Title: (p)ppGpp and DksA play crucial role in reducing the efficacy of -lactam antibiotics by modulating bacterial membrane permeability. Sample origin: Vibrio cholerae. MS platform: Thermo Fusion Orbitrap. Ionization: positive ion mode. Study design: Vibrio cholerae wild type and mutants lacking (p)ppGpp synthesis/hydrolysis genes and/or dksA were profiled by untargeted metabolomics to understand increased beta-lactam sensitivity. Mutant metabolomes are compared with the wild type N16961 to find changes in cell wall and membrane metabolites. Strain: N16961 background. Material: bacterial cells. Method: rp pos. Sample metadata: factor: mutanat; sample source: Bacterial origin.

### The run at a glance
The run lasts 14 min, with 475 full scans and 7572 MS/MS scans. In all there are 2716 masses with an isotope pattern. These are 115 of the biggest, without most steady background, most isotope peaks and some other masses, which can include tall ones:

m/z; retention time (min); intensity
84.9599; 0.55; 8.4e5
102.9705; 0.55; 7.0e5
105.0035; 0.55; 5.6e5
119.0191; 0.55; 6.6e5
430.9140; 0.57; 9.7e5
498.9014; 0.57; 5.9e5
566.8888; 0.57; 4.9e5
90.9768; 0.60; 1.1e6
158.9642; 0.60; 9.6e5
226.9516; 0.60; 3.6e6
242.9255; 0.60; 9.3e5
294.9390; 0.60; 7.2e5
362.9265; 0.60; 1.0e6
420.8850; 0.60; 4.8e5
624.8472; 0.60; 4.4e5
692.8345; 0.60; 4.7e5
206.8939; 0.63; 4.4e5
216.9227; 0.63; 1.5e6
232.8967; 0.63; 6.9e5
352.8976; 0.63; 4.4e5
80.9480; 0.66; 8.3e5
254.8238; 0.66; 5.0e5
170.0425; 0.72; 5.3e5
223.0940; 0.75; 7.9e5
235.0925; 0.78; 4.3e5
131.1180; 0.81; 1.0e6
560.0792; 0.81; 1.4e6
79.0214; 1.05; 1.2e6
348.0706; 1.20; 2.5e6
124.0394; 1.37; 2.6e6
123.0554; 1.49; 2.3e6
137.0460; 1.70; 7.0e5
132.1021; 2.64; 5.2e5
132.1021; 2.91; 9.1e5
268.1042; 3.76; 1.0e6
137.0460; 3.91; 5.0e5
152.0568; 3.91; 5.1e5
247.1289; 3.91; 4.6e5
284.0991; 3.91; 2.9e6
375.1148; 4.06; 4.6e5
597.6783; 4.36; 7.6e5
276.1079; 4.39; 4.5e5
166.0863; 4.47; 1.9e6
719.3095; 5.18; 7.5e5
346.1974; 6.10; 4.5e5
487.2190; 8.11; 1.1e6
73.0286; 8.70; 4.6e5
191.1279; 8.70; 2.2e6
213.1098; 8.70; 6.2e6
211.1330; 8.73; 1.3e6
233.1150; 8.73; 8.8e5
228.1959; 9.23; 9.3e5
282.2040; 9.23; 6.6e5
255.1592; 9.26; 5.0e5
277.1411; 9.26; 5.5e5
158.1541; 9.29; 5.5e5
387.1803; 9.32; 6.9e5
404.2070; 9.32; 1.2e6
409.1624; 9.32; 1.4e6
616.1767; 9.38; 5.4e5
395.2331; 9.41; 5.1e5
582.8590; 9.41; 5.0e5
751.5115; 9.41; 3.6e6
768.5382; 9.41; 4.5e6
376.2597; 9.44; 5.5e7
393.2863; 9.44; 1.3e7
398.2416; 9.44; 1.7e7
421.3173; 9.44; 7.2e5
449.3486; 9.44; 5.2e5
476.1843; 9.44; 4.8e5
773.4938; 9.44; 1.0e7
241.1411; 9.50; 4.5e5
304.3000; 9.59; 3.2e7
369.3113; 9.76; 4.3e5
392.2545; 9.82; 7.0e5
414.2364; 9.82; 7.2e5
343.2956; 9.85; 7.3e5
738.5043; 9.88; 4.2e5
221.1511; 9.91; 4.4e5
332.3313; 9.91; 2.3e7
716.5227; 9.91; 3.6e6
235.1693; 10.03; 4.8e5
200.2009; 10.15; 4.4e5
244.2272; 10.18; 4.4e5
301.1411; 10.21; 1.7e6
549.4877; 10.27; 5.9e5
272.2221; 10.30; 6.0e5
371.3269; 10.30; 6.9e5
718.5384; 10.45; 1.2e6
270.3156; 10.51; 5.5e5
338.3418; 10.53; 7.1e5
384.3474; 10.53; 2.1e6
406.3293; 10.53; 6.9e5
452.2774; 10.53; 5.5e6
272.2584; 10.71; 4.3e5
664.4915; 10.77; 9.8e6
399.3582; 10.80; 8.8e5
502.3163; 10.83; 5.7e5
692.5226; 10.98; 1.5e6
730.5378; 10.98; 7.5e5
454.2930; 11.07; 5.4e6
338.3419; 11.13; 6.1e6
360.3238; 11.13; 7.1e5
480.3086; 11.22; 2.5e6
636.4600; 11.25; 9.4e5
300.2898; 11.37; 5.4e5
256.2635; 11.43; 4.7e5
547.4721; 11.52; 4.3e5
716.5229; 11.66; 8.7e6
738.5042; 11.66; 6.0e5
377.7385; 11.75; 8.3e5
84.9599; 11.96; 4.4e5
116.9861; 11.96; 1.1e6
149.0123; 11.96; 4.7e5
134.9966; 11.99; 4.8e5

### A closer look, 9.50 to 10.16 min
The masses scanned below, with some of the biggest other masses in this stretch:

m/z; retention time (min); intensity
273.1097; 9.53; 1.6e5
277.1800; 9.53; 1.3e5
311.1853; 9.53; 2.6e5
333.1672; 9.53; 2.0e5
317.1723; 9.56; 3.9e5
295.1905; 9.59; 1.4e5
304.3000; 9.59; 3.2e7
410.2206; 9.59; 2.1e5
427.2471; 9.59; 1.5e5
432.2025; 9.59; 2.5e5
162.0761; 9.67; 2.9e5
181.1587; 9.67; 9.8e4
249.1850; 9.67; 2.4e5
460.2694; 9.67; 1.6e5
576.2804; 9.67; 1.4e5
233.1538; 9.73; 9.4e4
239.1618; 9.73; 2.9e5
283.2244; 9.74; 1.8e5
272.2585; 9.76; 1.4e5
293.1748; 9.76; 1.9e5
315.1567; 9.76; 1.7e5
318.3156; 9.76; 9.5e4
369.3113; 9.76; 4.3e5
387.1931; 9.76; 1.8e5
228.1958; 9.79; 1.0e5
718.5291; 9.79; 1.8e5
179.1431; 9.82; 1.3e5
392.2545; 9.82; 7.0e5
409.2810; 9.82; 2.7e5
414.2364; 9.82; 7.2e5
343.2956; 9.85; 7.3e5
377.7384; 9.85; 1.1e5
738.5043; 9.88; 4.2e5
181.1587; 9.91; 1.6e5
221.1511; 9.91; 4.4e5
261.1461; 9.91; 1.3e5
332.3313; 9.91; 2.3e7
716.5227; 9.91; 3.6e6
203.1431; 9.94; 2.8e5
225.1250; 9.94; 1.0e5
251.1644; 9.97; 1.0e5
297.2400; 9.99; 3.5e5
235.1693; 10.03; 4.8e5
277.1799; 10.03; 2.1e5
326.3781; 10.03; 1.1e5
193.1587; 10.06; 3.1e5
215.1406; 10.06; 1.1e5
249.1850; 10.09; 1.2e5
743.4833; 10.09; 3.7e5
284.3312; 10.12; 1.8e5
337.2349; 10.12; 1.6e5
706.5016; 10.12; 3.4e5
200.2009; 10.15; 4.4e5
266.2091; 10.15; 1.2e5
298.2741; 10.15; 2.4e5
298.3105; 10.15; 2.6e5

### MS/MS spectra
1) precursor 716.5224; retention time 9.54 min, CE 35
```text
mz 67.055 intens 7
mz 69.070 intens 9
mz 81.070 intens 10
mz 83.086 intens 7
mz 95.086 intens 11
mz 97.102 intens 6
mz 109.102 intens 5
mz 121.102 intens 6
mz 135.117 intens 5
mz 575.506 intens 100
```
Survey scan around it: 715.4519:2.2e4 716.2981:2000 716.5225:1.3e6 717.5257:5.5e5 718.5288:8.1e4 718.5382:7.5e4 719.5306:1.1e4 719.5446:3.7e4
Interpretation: Fragments are those of a phosphatidylethanolamine. Mass fits PE 34:2, C39H74NO8P, as [M+H]+.
Assigned peaks:
  67.055: C5H7+
  69.070: C5H9+
  81.070: C6H9+
  83.086: C6H11+
  95.086: C7H11+
  97.102: C7H13+
  109.102: C8H13+
  121.102: C9H13+
  135.117: C10H15+
  575.506: C37H67O4+

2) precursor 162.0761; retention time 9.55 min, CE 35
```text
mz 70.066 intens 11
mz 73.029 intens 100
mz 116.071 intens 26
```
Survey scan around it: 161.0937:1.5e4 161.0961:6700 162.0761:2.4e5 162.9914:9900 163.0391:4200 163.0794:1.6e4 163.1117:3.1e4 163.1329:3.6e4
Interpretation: The ion is C6H12NO4+.
Assigned peaks:
  70.066: C4H8N+
  73.029: C3H5O2+
  116.071: C5H10NO2+

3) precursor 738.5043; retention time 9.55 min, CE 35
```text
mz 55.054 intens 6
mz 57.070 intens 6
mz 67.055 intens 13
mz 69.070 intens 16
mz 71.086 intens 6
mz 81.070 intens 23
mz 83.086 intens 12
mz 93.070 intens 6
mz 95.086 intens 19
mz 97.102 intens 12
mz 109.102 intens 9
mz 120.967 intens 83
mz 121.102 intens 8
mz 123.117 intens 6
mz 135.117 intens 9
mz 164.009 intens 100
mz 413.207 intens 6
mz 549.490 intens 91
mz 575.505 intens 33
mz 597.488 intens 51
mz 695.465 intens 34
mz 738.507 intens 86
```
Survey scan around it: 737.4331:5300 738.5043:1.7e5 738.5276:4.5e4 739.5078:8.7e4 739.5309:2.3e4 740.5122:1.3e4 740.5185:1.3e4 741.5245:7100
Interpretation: Comes out with scan 1, and the two masses fit one molecule, C39H74NO8P, as [M+H]+ there and [M+Na]+ here. That would make the ion C39H74NNaO8P+.
Assigned peaks:
  55.054: C4H7+
  57.070: C4H9+
  67.055: C5H7+
  69.070: C5H9+
  71.086: C5H11+
  81.070: C6H9+
  83.086: C6H11+
  93.070: C7H9+
  95.086: C7H11+
  97.102: C7H13+
  109.102: C8H13+
  121.102: C9H13+
  123.117: C9H15+
  135.117: C10H15+
  164.009: C2H8NNaO4P+
  413.207: C19H35NaO6P+
  549.490: C35H65O4+
  597.488: C37H66NaO4+
  695.465: C37H69NaO8P+
  738.507: C39H74NNaO8P+ (precursor)

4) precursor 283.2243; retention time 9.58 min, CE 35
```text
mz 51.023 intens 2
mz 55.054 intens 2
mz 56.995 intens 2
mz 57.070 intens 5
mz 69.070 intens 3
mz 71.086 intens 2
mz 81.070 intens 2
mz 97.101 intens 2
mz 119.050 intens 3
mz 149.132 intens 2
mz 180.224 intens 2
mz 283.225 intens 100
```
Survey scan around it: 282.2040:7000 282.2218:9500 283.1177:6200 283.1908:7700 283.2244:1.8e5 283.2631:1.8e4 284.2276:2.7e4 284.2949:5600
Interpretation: C15H32NaO3+; most likely C15H32O3 as [M+Na]+. No structure assigned. Likely class: Organooxygen compounds. Another ion of the same compound would help confirm this.
Assigned peaks:
  51.023: C4H3+
  55.054: C4H7+
  56.995: H2NaO2+
  57.070: C4H9+
  69.070: C5H9+
  71.086: C5H11+
  81.070: C6H9+
  97.101: C7H13+
  149.132: C11H17+
  283.225: C15H32NaO3+ (precursor)

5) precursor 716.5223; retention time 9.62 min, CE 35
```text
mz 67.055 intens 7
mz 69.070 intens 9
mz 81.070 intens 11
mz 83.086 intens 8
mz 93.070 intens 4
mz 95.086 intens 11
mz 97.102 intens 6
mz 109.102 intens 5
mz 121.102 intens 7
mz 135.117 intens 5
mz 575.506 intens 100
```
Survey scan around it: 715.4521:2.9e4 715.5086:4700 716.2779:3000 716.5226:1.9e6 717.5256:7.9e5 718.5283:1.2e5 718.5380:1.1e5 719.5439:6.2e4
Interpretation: Fragments are those of a phosphatidylethanolamine. Mass fits PE 34:2, C39H74NO8P, as [M+H]+.
Assigned peaks:
  67.055: C5H7+
  69.070: C5H9+
  81.070: C6H9+
  83.086: C6H11+
  93.070: C7H9+
  95.086: C7H11+
  97.102: C7H13+
  109.102: C8H13+
  121.102: C9H13+
  135.117: C10H15+
  575.506: C37H67O4+

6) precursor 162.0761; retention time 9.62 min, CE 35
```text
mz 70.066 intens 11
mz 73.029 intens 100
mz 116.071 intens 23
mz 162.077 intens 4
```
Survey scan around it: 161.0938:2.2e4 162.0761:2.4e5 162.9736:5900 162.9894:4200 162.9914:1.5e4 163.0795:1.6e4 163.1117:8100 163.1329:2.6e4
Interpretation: The ion is C6H12NO4+.
Assigned peaks:
  70.066: C4H8N+
  73.029: C3H5O2+
  116.071: C5H10NO2+
  162.077: C6H12NO4+ (precursor)

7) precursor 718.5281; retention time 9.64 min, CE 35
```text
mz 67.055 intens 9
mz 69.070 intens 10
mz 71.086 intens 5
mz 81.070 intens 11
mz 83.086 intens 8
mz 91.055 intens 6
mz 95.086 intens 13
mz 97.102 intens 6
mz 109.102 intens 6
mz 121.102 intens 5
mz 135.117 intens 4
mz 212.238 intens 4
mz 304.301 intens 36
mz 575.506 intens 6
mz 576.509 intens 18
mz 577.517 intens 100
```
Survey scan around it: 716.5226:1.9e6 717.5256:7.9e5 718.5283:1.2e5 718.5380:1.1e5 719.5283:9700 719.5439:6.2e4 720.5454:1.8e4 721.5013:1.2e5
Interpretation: Low-mass fragments fit 121.102 C9H13+, 109.102 C8H13+, 97.102 C7H13+, 95.086 C7H11+, 91.055 C7H7+, 83.086 C6H11+, 81.070 C6H9+, 71.086 C5H11+, 69.070 C5H9+, 67.055 C5H7+. Ranked ion formulas (unconfirmed): C34H78N3O8P2+ 0.08. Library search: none.

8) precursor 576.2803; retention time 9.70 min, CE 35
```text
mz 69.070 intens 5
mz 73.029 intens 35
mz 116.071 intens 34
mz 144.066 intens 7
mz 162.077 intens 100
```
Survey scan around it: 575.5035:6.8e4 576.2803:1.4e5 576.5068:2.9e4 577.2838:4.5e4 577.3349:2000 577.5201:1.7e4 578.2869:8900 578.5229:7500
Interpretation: Ranked ion formulas (unconfirmed): C30H42NO10+ 0.87. Under C30H42NO10+: assigned product ions: 162.077 C6H12NO4+, 73.029 C3H5O2+, 69.070 C5H9+. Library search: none.

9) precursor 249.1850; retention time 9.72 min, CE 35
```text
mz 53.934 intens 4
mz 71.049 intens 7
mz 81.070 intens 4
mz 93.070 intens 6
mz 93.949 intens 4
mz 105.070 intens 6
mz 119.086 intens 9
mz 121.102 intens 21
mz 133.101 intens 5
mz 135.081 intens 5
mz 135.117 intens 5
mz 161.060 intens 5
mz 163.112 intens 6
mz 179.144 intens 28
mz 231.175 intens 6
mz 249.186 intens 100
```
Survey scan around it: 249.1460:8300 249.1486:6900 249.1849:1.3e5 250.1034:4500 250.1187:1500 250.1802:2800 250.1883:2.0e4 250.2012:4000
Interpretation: The ion is C16H25O2+.
Assigned peaks:
  71.049: C4H7O+
  81.070: C6H9+
  93.070: C7H9+
  105.070: C8H9+
  119.086: C9H11+
  121.102: C9H13+
  133.101: C10H13+
  135.081: C9H11O+
  135.117: C10H15+
  163.112: C11H15O+
  179.144: C12H19O+
  231.175: C16H23O+
  249.186: C16H25O2+ (precursor)

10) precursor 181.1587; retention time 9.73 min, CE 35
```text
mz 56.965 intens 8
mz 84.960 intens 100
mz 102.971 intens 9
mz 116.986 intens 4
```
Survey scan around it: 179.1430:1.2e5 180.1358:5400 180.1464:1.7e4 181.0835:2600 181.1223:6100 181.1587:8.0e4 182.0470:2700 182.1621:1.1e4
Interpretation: The ion is C12H21O+. Possibly formed in the source. Some main peaks are unassigned, so the spectrum may be mixed.

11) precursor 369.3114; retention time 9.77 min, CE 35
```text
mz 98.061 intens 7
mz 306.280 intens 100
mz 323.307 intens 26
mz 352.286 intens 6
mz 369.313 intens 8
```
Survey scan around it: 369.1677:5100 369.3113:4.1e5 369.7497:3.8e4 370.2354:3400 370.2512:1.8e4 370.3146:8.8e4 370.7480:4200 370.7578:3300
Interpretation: C21H41N2O3+; most likely C21H40N2O3 as [M+H]+. No structure assigned.
Assigned peaks:
  98.061: C5H8NO+
  306.280: C20H36NO+
  323.307: C20H39N2O+
  352.286: C21H38NO3+
  369.313: C21H41N2O3+ (precursor)

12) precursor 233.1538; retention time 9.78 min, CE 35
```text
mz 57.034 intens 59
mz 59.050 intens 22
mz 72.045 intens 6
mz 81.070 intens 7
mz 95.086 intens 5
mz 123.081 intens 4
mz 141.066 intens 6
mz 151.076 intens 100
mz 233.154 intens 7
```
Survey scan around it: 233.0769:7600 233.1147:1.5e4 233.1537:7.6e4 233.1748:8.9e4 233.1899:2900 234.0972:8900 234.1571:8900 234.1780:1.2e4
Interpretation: The ion is C15H21O2+.
Assigned peaks:
  57.034: C3H5O+
  59.050: C3H7O+
  81.070: C6H9+
  95.086: C7H11+
  123.081: C8H11O+
  151.076: C9H11O2+
  233.154: C15H21O2+ (precursor)

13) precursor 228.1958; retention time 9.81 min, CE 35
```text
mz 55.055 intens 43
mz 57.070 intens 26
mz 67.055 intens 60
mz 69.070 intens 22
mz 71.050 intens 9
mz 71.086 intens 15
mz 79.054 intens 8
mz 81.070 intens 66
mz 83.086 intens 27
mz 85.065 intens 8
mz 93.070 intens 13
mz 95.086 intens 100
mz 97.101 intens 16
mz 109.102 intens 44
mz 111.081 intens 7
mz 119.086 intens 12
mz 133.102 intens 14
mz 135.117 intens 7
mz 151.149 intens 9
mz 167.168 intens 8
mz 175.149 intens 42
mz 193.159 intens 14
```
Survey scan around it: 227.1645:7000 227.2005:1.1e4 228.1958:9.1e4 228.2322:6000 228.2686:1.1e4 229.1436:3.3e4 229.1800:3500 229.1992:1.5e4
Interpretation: The ion is C13H26NO2+.
Assigned peaks:
  55.055: C4H7+
  57.070: C4H9+
  67.055: C5H7+
  69.070: C5H9+
  71.050: C4H7O+
  71.086: C5H11+
  79.054: C6H7+
  81.070: C6H9+
  83.086: C6H11+
  85.065: C5H9O+
  93.070: C7H9+
  95.086: C7H11+
  97.101: C7H13+
  109.102: C8H13+
  111.081: C7H11O+
  119.086: C9H11+
  133.102: C10H13+
  135.117: C10H15+
  151.149: C11H19+
  175.149: C13H19+
  193.159: C13H21O+

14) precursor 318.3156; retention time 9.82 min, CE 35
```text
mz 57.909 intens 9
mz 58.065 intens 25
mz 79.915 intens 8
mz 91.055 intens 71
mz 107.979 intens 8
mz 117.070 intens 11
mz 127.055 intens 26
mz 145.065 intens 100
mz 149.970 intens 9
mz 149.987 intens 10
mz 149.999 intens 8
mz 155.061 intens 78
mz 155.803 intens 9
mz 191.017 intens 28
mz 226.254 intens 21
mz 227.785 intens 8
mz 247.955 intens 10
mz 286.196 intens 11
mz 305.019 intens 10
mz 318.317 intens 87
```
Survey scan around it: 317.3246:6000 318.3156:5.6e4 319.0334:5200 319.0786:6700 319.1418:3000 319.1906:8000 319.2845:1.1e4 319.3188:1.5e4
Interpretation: The ion is C22H40N+.

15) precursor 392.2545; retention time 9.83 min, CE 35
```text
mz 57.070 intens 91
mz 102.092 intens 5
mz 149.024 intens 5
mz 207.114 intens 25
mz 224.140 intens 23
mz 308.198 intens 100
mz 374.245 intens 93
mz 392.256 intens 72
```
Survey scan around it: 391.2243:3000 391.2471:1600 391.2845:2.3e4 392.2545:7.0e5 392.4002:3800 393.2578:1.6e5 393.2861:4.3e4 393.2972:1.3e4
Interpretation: Ion formula probably C21H34N3O4+.
Assigned peaks:
  57.070: C4H9+
  102.092: C5H12NO+
  149.024: C8H5O3+
  207.114: C11H15N2O2+
  224.140: C11H18N3O2+
  308.198: C16H26N3O3+
  374.245: C21H32N3O3+
  392.256: C21H34N3O4+ (precursor)

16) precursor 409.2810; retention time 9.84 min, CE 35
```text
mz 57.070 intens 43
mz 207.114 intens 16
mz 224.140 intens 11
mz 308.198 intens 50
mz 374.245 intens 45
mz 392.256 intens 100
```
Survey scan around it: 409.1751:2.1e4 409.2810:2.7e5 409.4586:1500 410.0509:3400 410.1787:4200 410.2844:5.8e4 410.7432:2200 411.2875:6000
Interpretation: Elutes with scan 15, and together they fit one molecule, C21H33N3O4, as [M+H]+ there and [M+NH4]+ here. So this ion is probably C21H37N4O4+.
Assigned peaks:
  57.070: C4H9+
  207.114: C11H15N2O2+
  224.140: C11H18N3O2+
  308.198: C16H26N3O3+
  374.245: C21H32N3O3+
  392.256: C21H34N3O4+

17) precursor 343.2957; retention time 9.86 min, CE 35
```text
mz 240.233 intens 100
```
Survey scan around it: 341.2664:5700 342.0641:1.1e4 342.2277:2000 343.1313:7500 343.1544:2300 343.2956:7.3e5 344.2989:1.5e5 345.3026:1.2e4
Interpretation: Putatively Lauramidopropyl betaine (C19H38N2O3, [M+H]+): C(C)CCCCCCCCCC(=O)NCCC[N+](C)(C)CC(=O)[O-] Chain isomers are possible.
Assigned peaks:
  240.233: C15H30NO+

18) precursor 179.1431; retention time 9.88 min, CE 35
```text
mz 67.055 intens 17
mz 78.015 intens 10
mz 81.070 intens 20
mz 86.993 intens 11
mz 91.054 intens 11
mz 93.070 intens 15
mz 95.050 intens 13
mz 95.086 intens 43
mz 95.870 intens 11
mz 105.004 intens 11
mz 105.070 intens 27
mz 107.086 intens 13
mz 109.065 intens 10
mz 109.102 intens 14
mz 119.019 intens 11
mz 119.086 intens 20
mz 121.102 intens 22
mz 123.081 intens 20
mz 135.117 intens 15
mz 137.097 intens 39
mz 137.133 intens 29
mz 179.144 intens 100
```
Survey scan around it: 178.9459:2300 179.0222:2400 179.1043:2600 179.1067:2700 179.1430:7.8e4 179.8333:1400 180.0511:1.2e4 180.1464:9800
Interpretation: C12H19O+; most likely C12H18O as [M+H]+. No structure assigned.
Assigned peaks:
  67.055: C5H7+
  81.070: C6H9+
  91.054: C7H7+
  93.070: C7H9+
  95.050: C6H7O+
  95.086: C7H11+
  105.070: C8H9+
  107.086: C8H11+
  109.065: C7H9O+
  109.102: C8H13+
  119.086: C9H11+
  121.102: C9H13+
  123.081: C8H11O+
  135.117: C10H15+
  137.097: C9H13O+
  137.133: C10H17+
  179.144: C12H19O+ (precursor)

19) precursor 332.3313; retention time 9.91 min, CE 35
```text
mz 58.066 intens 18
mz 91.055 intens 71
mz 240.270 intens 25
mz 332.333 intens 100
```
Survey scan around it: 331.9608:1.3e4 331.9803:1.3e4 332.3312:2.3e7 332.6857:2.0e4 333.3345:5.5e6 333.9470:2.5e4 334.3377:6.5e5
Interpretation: Benzyl-dimethyl-tetradecylammonium, CCCCCCCCCCCCCC[N+](C)(C)Cc1ccccc1 or a close isomer (C23H42N, [M]+).
Assigned peaks:
  58.066: C3H8N+
  91.055: C7H7+
  240.270: C16H34N+
  332.333: C23H42N+ (precursor)

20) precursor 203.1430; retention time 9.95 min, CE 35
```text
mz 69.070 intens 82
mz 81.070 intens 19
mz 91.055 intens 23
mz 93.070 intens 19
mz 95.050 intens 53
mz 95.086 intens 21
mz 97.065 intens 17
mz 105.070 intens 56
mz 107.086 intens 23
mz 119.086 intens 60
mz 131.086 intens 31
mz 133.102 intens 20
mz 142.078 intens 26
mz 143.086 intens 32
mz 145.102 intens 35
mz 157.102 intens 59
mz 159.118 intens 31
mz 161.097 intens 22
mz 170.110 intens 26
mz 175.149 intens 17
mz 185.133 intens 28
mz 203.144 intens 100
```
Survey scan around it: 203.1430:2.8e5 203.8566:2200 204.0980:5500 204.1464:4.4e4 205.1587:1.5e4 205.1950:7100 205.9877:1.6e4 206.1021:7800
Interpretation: The ion is C14H19O+.
Assigned peaks:
  69.070: C5H9+
  81.070: C6H9+
  91.055: C7H7+
  93.070: C7H9+
  95.050: C6H7O+
  95.086: C7H11+
  97.065: C6H9O+
  105.070: C8H9+
  107.086: C8H11+
  119.086: C9H11+
  131.086: C10H11+
  133.102: C10H13+
  142.078: C11H10+•
  143.086: C11H11+
  145.102: C11H13+
  157.102: C12H13+
  159.118: C12H15+
  161.097: C11H13O+
  170.110: C13H14+•
  175.149: C13H19+
  185.133: C14H17+
  203.144: C14H19O+ (precursor)

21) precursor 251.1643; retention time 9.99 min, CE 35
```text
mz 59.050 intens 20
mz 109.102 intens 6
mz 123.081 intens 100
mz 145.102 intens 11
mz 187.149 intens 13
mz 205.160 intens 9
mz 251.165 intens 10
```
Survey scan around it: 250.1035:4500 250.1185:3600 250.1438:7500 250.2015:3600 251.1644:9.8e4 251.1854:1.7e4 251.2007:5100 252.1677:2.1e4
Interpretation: The ion is C15H23O3+.
Assigned peaks:
  59.050: C3H7O+
  109.102: C8H13+
  123.081: C8H11O+
  145.102: C11H13+
  187.149: C14H19+
  205.160: C14H21O+
  251.165: C15H23O3+ (precursor)

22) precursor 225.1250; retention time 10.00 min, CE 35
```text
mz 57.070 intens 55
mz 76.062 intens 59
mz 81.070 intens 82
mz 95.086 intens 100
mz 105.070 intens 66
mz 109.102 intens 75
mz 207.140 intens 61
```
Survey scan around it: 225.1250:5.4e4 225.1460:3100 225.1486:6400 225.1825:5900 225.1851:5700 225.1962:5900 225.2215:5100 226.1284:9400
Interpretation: The ion is C14H18NaO+. Another ion of the same compound would help confirm this.
Assigned peaks:
  57.070: C4H9+
  81.070: C6H9+
  95.086: C7H11+
  105.070: C8H9+
  109.102: C8H13+

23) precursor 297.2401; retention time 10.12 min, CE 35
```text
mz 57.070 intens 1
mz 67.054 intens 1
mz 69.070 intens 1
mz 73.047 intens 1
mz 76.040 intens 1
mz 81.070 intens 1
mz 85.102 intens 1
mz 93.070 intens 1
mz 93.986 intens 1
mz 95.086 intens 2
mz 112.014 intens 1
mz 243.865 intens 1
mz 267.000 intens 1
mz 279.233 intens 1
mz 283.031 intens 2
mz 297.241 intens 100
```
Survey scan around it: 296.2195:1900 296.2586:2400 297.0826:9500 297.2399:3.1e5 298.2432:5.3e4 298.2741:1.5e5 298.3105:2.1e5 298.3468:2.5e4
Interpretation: C16H34NaO3+; most likely C16H34O3 as [M+Na]+. No structure assigned. Another ion of the same compound would help confirm this.
Assigned peaks:
  57.070: C4H9+
  67.054: C5H7+
  69.070: C5H9+
  81.070: C6H9+
  85.102: C6H13+
  93.070: C7H9+
  95.086: C7H11+
  297.241: C16H34NaO3+ (precursor)

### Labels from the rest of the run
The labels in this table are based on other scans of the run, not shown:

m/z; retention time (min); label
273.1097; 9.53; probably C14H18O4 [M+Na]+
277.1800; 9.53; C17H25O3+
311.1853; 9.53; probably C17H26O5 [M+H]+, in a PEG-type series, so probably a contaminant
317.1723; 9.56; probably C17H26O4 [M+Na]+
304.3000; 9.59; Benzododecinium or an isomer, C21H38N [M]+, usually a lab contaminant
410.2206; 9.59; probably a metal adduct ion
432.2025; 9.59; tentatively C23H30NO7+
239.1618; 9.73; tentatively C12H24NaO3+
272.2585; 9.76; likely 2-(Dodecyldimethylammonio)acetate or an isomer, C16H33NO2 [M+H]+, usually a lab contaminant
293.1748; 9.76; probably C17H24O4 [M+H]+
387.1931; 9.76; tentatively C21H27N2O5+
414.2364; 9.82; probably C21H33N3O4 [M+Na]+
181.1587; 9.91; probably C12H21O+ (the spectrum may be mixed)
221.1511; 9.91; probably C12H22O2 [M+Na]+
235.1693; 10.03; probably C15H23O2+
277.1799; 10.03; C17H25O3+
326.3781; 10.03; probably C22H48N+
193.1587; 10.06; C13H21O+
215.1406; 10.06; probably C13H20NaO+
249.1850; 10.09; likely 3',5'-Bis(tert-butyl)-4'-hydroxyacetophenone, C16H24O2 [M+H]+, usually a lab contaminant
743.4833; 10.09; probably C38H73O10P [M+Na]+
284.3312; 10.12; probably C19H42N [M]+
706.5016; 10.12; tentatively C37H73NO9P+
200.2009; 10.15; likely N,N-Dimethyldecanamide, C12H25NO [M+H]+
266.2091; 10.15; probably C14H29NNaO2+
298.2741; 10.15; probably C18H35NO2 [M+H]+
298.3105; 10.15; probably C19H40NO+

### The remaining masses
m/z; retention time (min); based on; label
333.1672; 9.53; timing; probably [M+Na]+ of the molecule that gives 311.1853 (C17H26O5), in a PEG-type series, so probably a contaminant
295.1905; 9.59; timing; probably [M+H]+ of the molecule that gives 317.1723 (C17H26O4)
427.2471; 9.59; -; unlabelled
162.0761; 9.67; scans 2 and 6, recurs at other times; C6H12NO4+ (perhaps background, or a peak's tail)
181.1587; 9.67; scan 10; probably C12H21O+ (the spectrum may be mixed)
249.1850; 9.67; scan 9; C16H25O2+
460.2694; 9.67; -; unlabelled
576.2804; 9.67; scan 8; unlabelled
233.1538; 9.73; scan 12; C15H21O2+
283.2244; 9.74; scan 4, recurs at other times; probably C15H32O3 [M+Na]+ (perhaps background, or a peak's tail)
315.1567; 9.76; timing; probably [M+Na]+ of the molecule that gives 293.1748 (C17H24O4)
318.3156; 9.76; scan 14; probably C22H40N+
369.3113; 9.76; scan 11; probably C21H40N2O3 [M+H]+
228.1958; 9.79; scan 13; C13H26NO2+
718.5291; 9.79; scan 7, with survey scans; probably an isotope peak of 716.5227
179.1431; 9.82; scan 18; probably C12H18O [M+H]+
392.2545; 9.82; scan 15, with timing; probably [M+H]+ of the molecule that gives 414.2364 (C21H33N3O4)
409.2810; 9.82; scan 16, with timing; probably [M+NH4]+ of the molecule that gives 414.2364 (C21H33N3O4)
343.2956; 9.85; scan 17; putatively Lauramidopropyl betaine or an isomer, C19H38N2O3 [M+H]+, usually a lab contaminant
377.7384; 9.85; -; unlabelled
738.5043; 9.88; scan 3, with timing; probably [M+Na]+ of the molecule that gives 716.5227 (PE 34:2)
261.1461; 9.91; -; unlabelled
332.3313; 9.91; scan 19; Benzyl-dimethyl-tetradecylammonium or an isomer, C23H42N [M]+, usually a lab contaminant
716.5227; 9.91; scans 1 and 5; PE 34:2, C39H74NO8P [M+H]+
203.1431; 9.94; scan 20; C14H19O+
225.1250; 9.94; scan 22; probably C14H18NaO+
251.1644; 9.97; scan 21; C15H23O3+
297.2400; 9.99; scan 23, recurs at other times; probably C16H34O3 [M+Na]+ (perhaps background, or a peak's tail)
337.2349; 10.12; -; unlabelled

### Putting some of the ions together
- At 9.53 min, 2 masses probably come from one molecule, C17H26O5, in a PEG-type series, so probably a contaminant: 311.1853 [M+H]+ and 333.1672 [M+Na]+.
- At 9.56 min, 2 masses probably come from one molecule, C17H26O4: 317.1723 [M+Na]+ and 295.1905 [M+H]+.
- At 9.76 min, 2 masses probably come from one molecule, C17H24O4: 293.1748 [M+H]+ and 315.1567 [M+Na]+.
- At 9.82 min, 3 masses probably come from one molecule, C21H33N3O4: 414.2364 [M+Na]+, 392.2545 [M+H]+ and 409.2810 [M+NH4]+.
- At 9.91 min, 2 masses probably come from one molecule, PE 34:2 (C39H74NO8P): 716.5227 [M+H]+ and 738.5043 [M+Na]+.